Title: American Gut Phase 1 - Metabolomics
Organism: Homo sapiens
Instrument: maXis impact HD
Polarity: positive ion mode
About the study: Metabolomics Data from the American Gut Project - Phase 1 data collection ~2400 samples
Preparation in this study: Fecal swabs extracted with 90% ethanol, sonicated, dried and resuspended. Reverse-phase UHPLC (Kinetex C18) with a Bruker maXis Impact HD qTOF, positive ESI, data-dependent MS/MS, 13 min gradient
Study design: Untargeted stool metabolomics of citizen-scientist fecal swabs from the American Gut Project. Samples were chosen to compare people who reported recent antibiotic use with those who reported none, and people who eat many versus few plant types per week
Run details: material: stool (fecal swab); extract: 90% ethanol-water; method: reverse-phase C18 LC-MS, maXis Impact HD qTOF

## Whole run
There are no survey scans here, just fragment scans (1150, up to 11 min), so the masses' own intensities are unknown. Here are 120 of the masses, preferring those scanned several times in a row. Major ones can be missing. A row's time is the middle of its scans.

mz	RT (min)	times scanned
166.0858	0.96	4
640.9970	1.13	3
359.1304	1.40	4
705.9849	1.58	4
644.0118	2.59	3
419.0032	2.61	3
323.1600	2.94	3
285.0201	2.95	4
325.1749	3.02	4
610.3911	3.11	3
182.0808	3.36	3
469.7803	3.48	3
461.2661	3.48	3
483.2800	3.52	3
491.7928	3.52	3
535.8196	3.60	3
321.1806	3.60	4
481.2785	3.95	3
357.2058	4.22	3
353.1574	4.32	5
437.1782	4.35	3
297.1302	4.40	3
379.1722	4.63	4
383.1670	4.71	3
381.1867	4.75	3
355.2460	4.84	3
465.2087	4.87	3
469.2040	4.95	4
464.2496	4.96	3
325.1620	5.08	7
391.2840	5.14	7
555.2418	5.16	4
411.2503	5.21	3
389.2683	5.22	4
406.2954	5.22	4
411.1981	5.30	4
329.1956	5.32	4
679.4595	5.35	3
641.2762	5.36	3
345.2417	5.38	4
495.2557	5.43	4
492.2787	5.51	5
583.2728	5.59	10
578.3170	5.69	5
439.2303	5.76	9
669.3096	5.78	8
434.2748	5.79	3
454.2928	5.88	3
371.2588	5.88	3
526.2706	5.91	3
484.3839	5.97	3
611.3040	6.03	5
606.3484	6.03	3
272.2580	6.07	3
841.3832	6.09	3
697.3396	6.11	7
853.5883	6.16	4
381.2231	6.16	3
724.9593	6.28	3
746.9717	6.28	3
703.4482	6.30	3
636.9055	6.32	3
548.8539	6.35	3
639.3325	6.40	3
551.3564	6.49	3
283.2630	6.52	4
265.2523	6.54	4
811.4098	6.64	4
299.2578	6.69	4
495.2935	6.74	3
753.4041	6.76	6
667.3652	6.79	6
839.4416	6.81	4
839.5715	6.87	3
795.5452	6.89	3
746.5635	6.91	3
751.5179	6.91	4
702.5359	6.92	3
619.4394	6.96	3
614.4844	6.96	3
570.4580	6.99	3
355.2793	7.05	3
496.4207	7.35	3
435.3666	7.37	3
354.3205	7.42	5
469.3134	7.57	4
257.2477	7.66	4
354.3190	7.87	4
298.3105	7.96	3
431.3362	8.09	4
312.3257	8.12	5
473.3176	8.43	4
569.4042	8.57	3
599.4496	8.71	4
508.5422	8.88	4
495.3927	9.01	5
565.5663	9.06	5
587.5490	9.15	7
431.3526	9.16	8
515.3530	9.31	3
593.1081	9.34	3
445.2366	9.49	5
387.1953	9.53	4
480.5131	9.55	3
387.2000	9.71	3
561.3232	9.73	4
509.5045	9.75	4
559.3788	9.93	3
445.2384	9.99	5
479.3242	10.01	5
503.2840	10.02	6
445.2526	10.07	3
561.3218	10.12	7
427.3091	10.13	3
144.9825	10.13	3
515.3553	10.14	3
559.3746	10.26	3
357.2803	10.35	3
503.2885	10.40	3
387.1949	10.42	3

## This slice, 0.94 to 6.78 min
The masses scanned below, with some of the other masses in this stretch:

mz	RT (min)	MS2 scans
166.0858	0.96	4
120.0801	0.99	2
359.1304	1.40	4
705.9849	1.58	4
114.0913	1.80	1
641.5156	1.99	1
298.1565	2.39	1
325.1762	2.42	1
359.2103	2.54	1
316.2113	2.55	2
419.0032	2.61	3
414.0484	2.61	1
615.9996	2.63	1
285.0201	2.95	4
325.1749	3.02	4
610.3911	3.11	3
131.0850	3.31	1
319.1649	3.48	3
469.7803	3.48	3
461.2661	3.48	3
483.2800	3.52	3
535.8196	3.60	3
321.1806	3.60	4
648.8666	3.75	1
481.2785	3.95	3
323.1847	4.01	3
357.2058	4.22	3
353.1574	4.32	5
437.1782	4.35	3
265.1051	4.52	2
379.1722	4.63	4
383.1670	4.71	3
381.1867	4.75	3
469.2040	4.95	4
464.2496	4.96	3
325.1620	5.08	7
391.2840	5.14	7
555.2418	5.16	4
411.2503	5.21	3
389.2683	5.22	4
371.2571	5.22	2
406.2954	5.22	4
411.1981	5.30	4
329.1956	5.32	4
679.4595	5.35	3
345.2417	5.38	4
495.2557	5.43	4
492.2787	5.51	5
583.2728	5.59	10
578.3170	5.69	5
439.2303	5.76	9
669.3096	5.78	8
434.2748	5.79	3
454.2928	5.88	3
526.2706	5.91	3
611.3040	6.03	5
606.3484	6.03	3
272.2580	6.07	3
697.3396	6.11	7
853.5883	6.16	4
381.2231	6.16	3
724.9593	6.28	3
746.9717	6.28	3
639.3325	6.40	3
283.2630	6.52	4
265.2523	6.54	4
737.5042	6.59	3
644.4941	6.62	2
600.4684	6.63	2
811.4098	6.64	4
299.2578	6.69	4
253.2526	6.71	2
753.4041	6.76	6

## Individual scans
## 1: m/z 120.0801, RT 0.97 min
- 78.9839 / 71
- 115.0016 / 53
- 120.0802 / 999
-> The ion is C8H10N+. This scan alone may not settle the call.

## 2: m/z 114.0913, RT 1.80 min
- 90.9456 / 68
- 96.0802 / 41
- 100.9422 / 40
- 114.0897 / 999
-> Ion C6H12NO+, likely [M+H]+ of C6H11NO; structure open.

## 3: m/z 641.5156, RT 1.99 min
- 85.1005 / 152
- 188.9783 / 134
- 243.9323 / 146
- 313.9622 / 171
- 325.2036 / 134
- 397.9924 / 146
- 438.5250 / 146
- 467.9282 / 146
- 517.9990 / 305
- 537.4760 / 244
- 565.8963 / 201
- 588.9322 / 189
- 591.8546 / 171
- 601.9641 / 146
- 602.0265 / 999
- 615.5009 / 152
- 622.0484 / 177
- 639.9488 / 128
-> Likely inorganic or metal-containing ion. Confidence 0.65.

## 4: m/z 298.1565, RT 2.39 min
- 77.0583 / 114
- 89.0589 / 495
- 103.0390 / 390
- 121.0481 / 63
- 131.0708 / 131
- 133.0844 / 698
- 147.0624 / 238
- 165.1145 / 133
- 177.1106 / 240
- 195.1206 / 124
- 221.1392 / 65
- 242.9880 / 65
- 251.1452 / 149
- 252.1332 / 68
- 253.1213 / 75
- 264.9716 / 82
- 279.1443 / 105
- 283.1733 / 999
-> Small ions: 89.0589 C4H9O2+. Commonly read as 89.0589 (polyethylene glycol unit), though other structures fit.

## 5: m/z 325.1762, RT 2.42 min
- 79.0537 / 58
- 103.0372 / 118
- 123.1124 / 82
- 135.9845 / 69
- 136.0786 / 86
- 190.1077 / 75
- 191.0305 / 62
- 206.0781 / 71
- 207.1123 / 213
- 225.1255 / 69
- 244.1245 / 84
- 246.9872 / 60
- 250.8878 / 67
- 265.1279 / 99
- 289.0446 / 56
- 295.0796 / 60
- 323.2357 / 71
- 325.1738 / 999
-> Ion formula probably C16H25N2O5+. This scan alone may not settle the call.

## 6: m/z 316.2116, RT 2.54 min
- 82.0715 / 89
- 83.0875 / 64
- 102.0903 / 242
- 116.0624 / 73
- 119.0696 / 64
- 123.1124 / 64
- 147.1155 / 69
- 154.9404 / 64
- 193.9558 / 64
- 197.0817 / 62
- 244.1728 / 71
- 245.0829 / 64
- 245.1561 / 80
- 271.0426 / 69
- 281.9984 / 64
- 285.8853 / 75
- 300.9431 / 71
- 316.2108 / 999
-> The ion is C16H30NO5+. This scan alone may not settle the call.

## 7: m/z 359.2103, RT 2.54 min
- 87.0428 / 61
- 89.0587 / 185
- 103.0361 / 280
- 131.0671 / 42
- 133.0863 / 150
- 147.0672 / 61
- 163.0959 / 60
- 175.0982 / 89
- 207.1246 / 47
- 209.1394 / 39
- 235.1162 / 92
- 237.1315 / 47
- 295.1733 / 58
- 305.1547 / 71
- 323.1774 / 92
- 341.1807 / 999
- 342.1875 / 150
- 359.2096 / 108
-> Probably not a sample metabolite as such: magnesium adduct ion, MgC17H35O4S+. Confidence 0.81.

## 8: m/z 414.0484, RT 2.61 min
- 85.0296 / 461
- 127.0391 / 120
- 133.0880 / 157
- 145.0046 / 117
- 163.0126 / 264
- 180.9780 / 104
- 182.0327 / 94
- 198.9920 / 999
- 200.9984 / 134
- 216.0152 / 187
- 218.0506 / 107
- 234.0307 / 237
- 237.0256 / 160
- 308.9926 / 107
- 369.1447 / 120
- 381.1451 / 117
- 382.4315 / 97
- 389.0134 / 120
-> [M+NH4]+ of C12H19Cl3O8; probably Sucralose, OCC1OC(OC2(CCl)OC(CCl)C(O)C2O)C(O)C(O)C1Cl or a near isomer.

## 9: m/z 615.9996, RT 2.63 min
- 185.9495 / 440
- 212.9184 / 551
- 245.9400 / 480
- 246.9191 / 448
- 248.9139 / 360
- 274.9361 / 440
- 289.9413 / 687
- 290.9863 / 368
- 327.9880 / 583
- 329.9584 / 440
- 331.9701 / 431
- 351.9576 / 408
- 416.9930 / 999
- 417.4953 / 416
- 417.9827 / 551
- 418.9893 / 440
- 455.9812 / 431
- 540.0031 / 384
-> Likely inorganic or metal-containing ion. Confidence 0.65.

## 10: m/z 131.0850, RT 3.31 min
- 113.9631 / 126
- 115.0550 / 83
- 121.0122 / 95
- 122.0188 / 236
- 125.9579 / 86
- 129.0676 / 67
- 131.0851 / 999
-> Ion formula probably C10H11+. May be an in-source fragment.

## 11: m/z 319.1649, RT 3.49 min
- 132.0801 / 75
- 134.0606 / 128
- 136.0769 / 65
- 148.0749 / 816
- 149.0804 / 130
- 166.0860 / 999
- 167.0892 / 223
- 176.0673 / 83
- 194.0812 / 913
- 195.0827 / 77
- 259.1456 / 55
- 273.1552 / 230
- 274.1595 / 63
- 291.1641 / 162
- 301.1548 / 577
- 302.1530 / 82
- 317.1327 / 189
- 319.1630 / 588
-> Ion C17H23N2O4+, likely [M+H]+ of C17H22N2O4; structure open. Confidence 0.94.
Annotated peaks: 319.1630 C17H23N2O4+ precursor | 301.1548 C17H21N2O3+ | 194.0812 C10H12NO3+ | 166.0860 C9H12NO2+ | 148.0749 C9H10NO+ | 134.0606 C8H8NO+ | 132.0801 C9H10N+

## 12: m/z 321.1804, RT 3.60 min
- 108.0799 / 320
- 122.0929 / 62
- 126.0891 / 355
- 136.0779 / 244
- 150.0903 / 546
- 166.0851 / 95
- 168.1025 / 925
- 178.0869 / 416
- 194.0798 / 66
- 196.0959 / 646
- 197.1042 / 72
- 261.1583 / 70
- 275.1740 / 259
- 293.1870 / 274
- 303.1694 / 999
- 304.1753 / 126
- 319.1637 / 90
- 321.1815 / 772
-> Ion C17H25N2O4+, likely [M+H]+ of C17H24N2O4; structure open. Confidence 0.89.
Annotated peaks: 321.1815 C17H25N2O4+ precursor | 303.1694 C17H23N2O3+ | 293.1870 C16H25N2O3+ | 275.1740 C16H23N2O2+ | 261.1583 C15H21N2O2+ | 196.0959 C10H14NO3+ | 194.0798 C10H12NO3+ | 178.0869 C10H12NO2+ | 168.1025 C9H14NO2+ | 166.0851 C9H12NO2+ | 150.0903 C9H12NO+ | 108.0799 C7H10N+

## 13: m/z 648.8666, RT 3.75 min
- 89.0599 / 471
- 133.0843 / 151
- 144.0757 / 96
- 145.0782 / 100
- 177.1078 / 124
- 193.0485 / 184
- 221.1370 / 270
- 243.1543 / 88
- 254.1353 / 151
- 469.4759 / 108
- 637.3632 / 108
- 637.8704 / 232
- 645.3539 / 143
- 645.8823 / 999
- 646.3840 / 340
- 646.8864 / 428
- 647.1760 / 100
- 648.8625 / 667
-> Small ions: 144.0757 C5H10N3O2+, 89.0599 C4H9O2+. Commonly read as 89.0599 (polyethylene glycol unit), though other structures fit.

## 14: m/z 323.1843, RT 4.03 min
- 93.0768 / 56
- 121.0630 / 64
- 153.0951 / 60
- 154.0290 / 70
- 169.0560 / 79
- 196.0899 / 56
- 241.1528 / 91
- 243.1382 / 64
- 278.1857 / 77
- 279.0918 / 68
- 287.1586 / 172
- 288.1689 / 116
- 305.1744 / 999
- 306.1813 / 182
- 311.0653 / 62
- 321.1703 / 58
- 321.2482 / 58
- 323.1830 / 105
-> The ion is C18H27O5+. Confidence 0.97.
Annotated peaks: 323.1830 C18H27O5+ precursor | 306.1813 C18H26O4+• | 305.1744 C18H25O4+ | 243.1382 C16H19O2+

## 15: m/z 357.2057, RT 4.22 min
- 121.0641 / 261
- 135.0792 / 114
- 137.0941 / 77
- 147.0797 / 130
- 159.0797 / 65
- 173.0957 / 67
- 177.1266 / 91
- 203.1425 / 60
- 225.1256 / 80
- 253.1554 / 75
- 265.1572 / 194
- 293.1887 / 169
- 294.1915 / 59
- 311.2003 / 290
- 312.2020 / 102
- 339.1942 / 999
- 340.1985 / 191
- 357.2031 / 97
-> The ion is C22H29O4+. Confidence 1.00.
Annotated peaks: 357.2031 C22H29O4+ precursor | 339.1942 C22H27O3+ | 311.2003 C21H27O2+ | 293.1887 C21H25O+ | 265.1572 C19H21O+ | 225.1256 C16H17O+ | 203.1425 C14H19O+ | 177.1266 C12H17O+ | 173.0957 C12H13O+ | 159.0797 C11H11O+ | 147.0797 C10H11O+ | 135.0792 C9H11O+ | 121.0641 C8H9O+

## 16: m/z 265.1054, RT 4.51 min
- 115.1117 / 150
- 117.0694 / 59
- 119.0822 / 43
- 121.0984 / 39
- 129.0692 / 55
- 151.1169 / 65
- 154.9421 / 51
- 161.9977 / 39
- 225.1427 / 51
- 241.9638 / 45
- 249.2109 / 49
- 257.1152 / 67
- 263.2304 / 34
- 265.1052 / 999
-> Small ions: 129.0692 C10H9+, 117.0694 C9H9+.

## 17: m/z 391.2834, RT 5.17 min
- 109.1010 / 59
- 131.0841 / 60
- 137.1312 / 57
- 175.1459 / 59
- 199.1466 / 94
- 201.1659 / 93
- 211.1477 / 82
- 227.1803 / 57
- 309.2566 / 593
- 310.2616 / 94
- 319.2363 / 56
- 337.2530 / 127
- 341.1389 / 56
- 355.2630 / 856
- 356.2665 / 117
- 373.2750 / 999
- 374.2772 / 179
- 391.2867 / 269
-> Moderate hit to 12-Ketolithocholic acid, CC12CCC(O)CC1CCC1C2CC(=O)C2(C)C(C(C)CCC(=O)O)CCC12; C24H38O4 as [M+H]+. The formula is firmer than the structure.
Annotated peaks: 391.2867 C24H39O4+ precursor | 373.2750 C24H37O3+ | 355.2630 C24H35O2+ | 337.2530 C24H33O+ | 309.2566 C23H33+ | 227.1803 C17H23+ | 199.1466 C15H19+

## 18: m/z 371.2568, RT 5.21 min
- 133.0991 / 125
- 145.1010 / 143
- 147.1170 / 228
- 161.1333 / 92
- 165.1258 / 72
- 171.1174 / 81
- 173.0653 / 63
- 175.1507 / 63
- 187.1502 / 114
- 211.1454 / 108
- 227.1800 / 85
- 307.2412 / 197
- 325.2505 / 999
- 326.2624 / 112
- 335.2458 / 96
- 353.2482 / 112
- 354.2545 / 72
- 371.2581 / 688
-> The ion is C24H35O3+. May be an in-source fragment. Confidence 0.97.
Annotated peaks: 371.2581 C24H35O3+ precursor | 353.2482 C24H33O2+ | 325.2505 C23H33O+ | 307.2412 C23H31+ | 227.1800 C17H23+ | 171.1174 C13H15+ | 147.1170 C11H15+ | 145.1010 C11H13+

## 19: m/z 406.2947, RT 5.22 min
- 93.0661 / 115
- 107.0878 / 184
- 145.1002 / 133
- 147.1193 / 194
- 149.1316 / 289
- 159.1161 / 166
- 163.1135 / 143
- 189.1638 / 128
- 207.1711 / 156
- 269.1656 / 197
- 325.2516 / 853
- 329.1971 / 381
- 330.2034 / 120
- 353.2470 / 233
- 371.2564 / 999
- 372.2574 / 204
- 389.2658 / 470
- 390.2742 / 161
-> Ion C24H40NO4+, likely [M+NH4]+ of C24H36O4; structure open. Confidence 0.91.
Possible structures for C24H36O4 [M+NH4]+ (probability): 0.40 3,12-Diketocholanic acid, CC(CCC(=O)O)C1CCC2C3CCC4CC(=O)CCC4(C)C3CC(=O)C12C | 0.03 3,7-Diketocholanic acid, CC(CCC(=O)O)C1CCC2C3C(=O)CC4CC(=O)CCC4(C)C3CCC12C | 0.57 other
Annotated peaks: 390.2742 C24H38O4+• | 389.2658 C24H37O4+ | 371.2564 C24H35O3+ | 353.2470 C24H33O2+ | 325.2516 C23H33O+ | 189.1638 C14H21+ | 159.1161 C12H15+ | 149.1316 C11H17+ | 145.1002 C11H13+

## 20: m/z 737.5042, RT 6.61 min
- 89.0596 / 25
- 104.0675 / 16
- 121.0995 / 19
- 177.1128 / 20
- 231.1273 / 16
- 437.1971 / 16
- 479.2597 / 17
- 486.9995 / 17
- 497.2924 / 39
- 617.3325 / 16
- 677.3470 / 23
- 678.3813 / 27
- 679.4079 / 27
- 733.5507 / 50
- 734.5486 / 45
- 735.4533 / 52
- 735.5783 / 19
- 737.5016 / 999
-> Ion formula probably C36H74NaO13+. Another ion of the same compound would help confirm this.

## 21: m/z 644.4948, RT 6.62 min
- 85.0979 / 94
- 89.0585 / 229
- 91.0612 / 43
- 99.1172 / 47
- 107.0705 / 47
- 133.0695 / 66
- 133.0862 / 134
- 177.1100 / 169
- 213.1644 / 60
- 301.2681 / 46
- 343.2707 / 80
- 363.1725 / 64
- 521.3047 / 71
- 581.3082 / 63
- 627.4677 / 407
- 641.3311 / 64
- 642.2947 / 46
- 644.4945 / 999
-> [M+NH4]+ of C32H66O11; probably CCCCCCCCCCCCOCCOCCOCCOCCOCCOCCOCCOCCOCCOCCO or a near isomer.

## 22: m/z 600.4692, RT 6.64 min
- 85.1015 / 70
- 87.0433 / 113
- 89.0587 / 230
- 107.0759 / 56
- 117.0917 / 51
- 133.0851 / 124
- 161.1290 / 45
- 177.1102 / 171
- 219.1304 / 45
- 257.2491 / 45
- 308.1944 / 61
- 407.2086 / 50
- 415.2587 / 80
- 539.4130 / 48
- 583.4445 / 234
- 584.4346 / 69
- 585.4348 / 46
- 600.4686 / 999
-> The ion is C30H66NO10+.

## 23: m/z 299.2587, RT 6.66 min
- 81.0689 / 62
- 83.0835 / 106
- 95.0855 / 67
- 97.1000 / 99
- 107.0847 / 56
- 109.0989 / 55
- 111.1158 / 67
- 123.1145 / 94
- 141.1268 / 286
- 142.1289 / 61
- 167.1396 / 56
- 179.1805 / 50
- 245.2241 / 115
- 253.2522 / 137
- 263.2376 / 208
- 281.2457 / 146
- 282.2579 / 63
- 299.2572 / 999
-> Ion C18H35O3+, likely [M+H]+ of C18H34O3; structure open. Confidence 0.84.
Possible structures for C18H34O3 [M+H]+ (probability): 0.25 10-Oxooctadecanoic acid, CCCCCCCCC(=O)CCCCCCCCC(=O)O | 0.05 FA 18:1+1O, CCCCCCCCC1OC1CCCCCCCC(=O)O | 0.70 other
Annotated peaks: 299.2572 C18H35O3+ precursor | 281.2457 C18H33O2+ | 263.2376 C18H31O+ | 253.2522 C17H33O+ | 141.1268 C9H17O+ | 111.1158 C8H15+ | 107.0847 C8H11+ | 97.1000 C7H13+ | 95.0855 C7H11+ | 81.0689 C6H9+

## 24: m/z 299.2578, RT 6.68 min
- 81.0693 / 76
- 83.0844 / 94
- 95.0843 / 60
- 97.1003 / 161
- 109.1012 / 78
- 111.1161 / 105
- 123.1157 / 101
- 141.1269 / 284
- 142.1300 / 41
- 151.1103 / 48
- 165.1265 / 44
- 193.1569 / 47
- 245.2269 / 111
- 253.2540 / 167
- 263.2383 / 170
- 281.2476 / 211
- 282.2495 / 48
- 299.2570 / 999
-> Ion C18H35O3+, likely [M+H]+ of C18H34O3; structure open. Confidence 0.88.
Possible structures for C18H34O3 [M+H]+ (probability): 0.26 10-Oxooctadecanoic acid, CCCCCCCCC(=O)CCCCCCCCC(=O)O | 0.05 FA 18:1+1O, CCCCCCCCC1OC1CCCCCCCC(=O)O | 0.69 other
Annotated peaks: 299.2570 C18H35O3+ precursor | 281.2476 C18H33O2+ | 245.2269 C18H29+ | 141.1269 C9H17O+ | 123.1157 C9H15+ | 111.1161 C8H15+ | 109.1012 C8H13+ | 97.1003 C7H13+ | 83.0844 C6H11+ | 81.0693 C6H9+

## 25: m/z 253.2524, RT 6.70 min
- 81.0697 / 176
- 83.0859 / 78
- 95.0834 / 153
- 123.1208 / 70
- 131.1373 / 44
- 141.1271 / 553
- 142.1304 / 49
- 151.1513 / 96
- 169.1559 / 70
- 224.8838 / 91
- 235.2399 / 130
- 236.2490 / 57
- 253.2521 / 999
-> Ion C17H33O+, likely [M+H]+ of C17H32O; structure open. This scan alone may not settle the call. Confidence 0.73.
Annotated peaks: 253.2521 C17H33O+ precursor | 141.1271 C9H17O+ | 83.0859 C6H11+ | 81.0697 C6H9+

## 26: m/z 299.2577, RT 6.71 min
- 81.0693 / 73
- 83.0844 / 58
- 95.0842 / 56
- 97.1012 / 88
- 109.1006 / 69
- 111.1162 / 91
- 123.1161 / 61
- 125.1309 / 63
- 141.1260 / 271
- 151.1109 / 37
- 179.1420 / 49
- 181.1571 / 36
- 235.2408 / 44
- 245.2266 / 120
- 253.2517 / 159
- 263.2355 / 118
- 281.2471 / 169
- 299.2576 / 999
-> Ion C18H35O3+, likely [M+H]+ of C18H34O3; structure open. Confidence 0.89. Class: Fatty Acyls.
Possible structures for C18H34O3 [M+H]+ (probability): 0.26 10-Oxooctadecanoic acid, CCCCCCCCC(=O)CCCCCCCCC(=O)O | 0.05 FA 18:1+1O, CCCCCCCCC1OC1CCCCCCCC(=O)O | 0.69 other
Annotated peaks: 299.2576 C18H35O3+ precursor | 281.2471 C18H33O2+ | 263.2355 C18H31O+ | 253.2517 C17H33O+ | 245.2266 C18H29+ | 235.2408 C17H31+ | 151.1109 C10H15O+ | 123.1161 C9H15+ | 111.1162 C8H15+ | 109.1006 C8H13+ | 97.1012 C7H13+ | 83.0844 C6H11+ | 81.0693 C6H9+

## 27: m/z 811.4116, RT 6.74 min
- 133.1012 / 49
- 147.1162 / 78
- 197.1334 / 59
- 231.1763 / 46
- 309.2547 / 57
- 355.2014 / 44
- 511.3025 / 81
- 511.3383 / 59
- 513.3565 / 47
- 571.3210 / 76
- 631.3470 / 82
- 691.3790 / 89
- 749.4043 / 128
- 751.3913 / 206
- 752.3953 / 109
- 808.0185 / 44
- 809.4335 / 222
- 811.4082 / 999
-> Ion formula probably C41H63O16+. This scan alone may not settle the call.

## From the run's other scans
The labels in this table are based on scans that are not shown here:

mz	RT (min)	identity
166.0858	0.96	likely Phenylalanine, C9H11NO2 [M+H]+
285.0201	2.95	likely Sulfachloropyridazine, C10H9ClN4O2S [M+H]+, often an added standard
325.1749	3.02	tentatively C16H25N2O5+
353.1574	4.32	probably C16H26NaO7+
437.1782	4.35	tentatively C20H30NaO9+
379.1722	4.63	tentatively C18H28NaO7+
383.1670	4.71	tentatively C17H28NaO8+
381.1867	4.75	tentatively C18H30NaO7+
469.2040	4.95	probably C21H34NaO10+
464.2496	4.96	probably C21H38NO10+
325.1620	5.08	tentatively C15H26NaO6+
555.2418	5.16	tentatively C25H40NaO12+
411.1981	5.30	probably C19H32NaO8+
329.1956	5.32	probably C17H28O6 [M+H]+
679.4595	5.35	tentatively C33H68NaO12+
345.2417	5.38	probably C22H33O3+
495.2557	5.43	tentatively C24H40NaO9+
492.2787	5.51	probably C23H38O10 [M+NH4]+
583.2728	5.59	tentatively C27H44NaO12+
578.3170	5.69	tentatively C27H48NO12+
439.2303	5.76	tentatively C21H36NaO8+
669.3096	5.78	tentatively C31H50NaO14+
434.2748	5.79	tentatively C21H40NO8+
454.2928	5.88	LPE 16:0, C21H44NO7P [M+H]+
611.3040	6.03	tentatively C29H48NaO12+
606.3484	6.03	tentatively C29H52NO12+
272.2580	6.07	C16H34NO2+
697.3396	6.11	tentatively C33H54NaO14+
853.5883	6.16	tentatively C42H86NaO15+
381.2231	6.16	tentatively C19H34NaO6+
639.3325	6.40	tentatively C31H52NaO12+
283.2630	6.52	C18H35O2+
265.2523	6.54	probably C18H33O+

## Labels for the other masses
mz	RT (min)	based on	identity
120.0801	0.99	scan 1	probably C8H10N+
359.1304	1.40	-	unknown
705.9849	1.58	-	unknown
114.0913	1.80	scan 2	probably C6H11NO [M+H]+
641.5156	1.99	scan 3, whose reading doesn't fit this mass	unknown
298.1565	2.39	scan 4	unknown
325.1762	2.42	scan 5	tentatively C16H25N2O5+
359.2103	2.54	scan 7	probably a magnesium adduct ion
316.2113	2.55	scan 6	probably C16H30NO5+
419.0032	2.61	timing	probably [M+Na]+ of the molecule that gives 414.0484 (likely Sucralose or an isomer)
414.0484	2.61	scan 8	likely Sucralose or an isomer, C12H19Cl3O8 [M+NH4]+
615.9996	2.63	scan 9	probably an inorganic or metal-containing ion
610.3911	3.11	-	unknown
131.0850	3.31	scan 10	tentatively C10H11+
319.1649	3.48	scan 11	probably C17H22N2O4 [M+H]+
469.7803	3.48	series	probably an ethoxylated polymer, in a series with steps of C2H4O
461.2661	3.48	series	probably an ethoxylated polymer, in a series with steps of C2H4O
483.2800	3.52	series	probably an ethoxylated polymer, in a series with steps of C2H4O
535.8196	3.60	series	probably an ethoxylated polymer, in a series with steps of C2H4O
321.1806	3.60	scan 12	probably C17H24N2O4 [M+H]+
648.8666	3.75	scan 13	unknown
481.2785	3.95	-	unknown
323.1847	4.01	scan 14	C18H27O5+
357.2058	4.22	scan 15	C22H29O4+
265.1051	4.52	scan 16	unknown
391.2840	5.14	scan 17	tentatively 12-Ketolithocholic acid or an isomer, C24H38O4 [M+H]+
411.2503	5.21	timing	probably [M+Na]+ of the molecule that gives 406.2954 (C24H36O4)
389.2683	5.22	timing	probably [M+H]+ of the molecule that gives 406.2954 (C24H36O4)
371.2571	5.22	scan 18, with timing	probably [M+H-H2O]+ of the molecule that gives 406.2954 (C24H36O4)
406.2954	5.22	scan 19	probably C24H36O4 [M+NH4]+
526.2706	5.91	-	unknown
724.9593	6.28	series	probably an ethoxylated polymer, in a series with steps of C2H4O
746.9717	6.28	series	probably an ethoxylated polymer, in a series with steps of C2H4O
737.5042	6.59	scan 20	tentatively C36H74NaO13+
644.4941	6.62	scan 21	likely CCCCCCCCCCCCOCCOCCOCCOCCOCCOCCOCCOCCOCCOCCO or an isomer, C32H66O11 [M+NH4]+, usually a lab contaminant
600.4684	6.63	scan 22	probably C30H66NO10+, in a PEG-type series, so probably a contaminant
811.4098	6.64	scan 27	tentatively C41H63O16+
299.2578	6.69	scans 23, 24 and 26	probably C18H34O3 [M+H]+
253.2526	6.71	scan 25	probably C17H32O [M+H]+
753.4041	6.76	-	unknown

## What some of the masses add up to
- At 2.61 min, 2 masses probably come from one molecule, likely Sucralose or an isomer (C12H19Cl3O8): 414.0484 [M+NH4]+ and 419.0032 [M+Na]+.
- At 5.22 min, 4 masses probably come from one molecule, C24H36O4: 406.2954 [M+NH4]+, 389.2683 [M+H]+, 411.2503 [M+Na]+ and 371.2571 [M+H-H2O]+.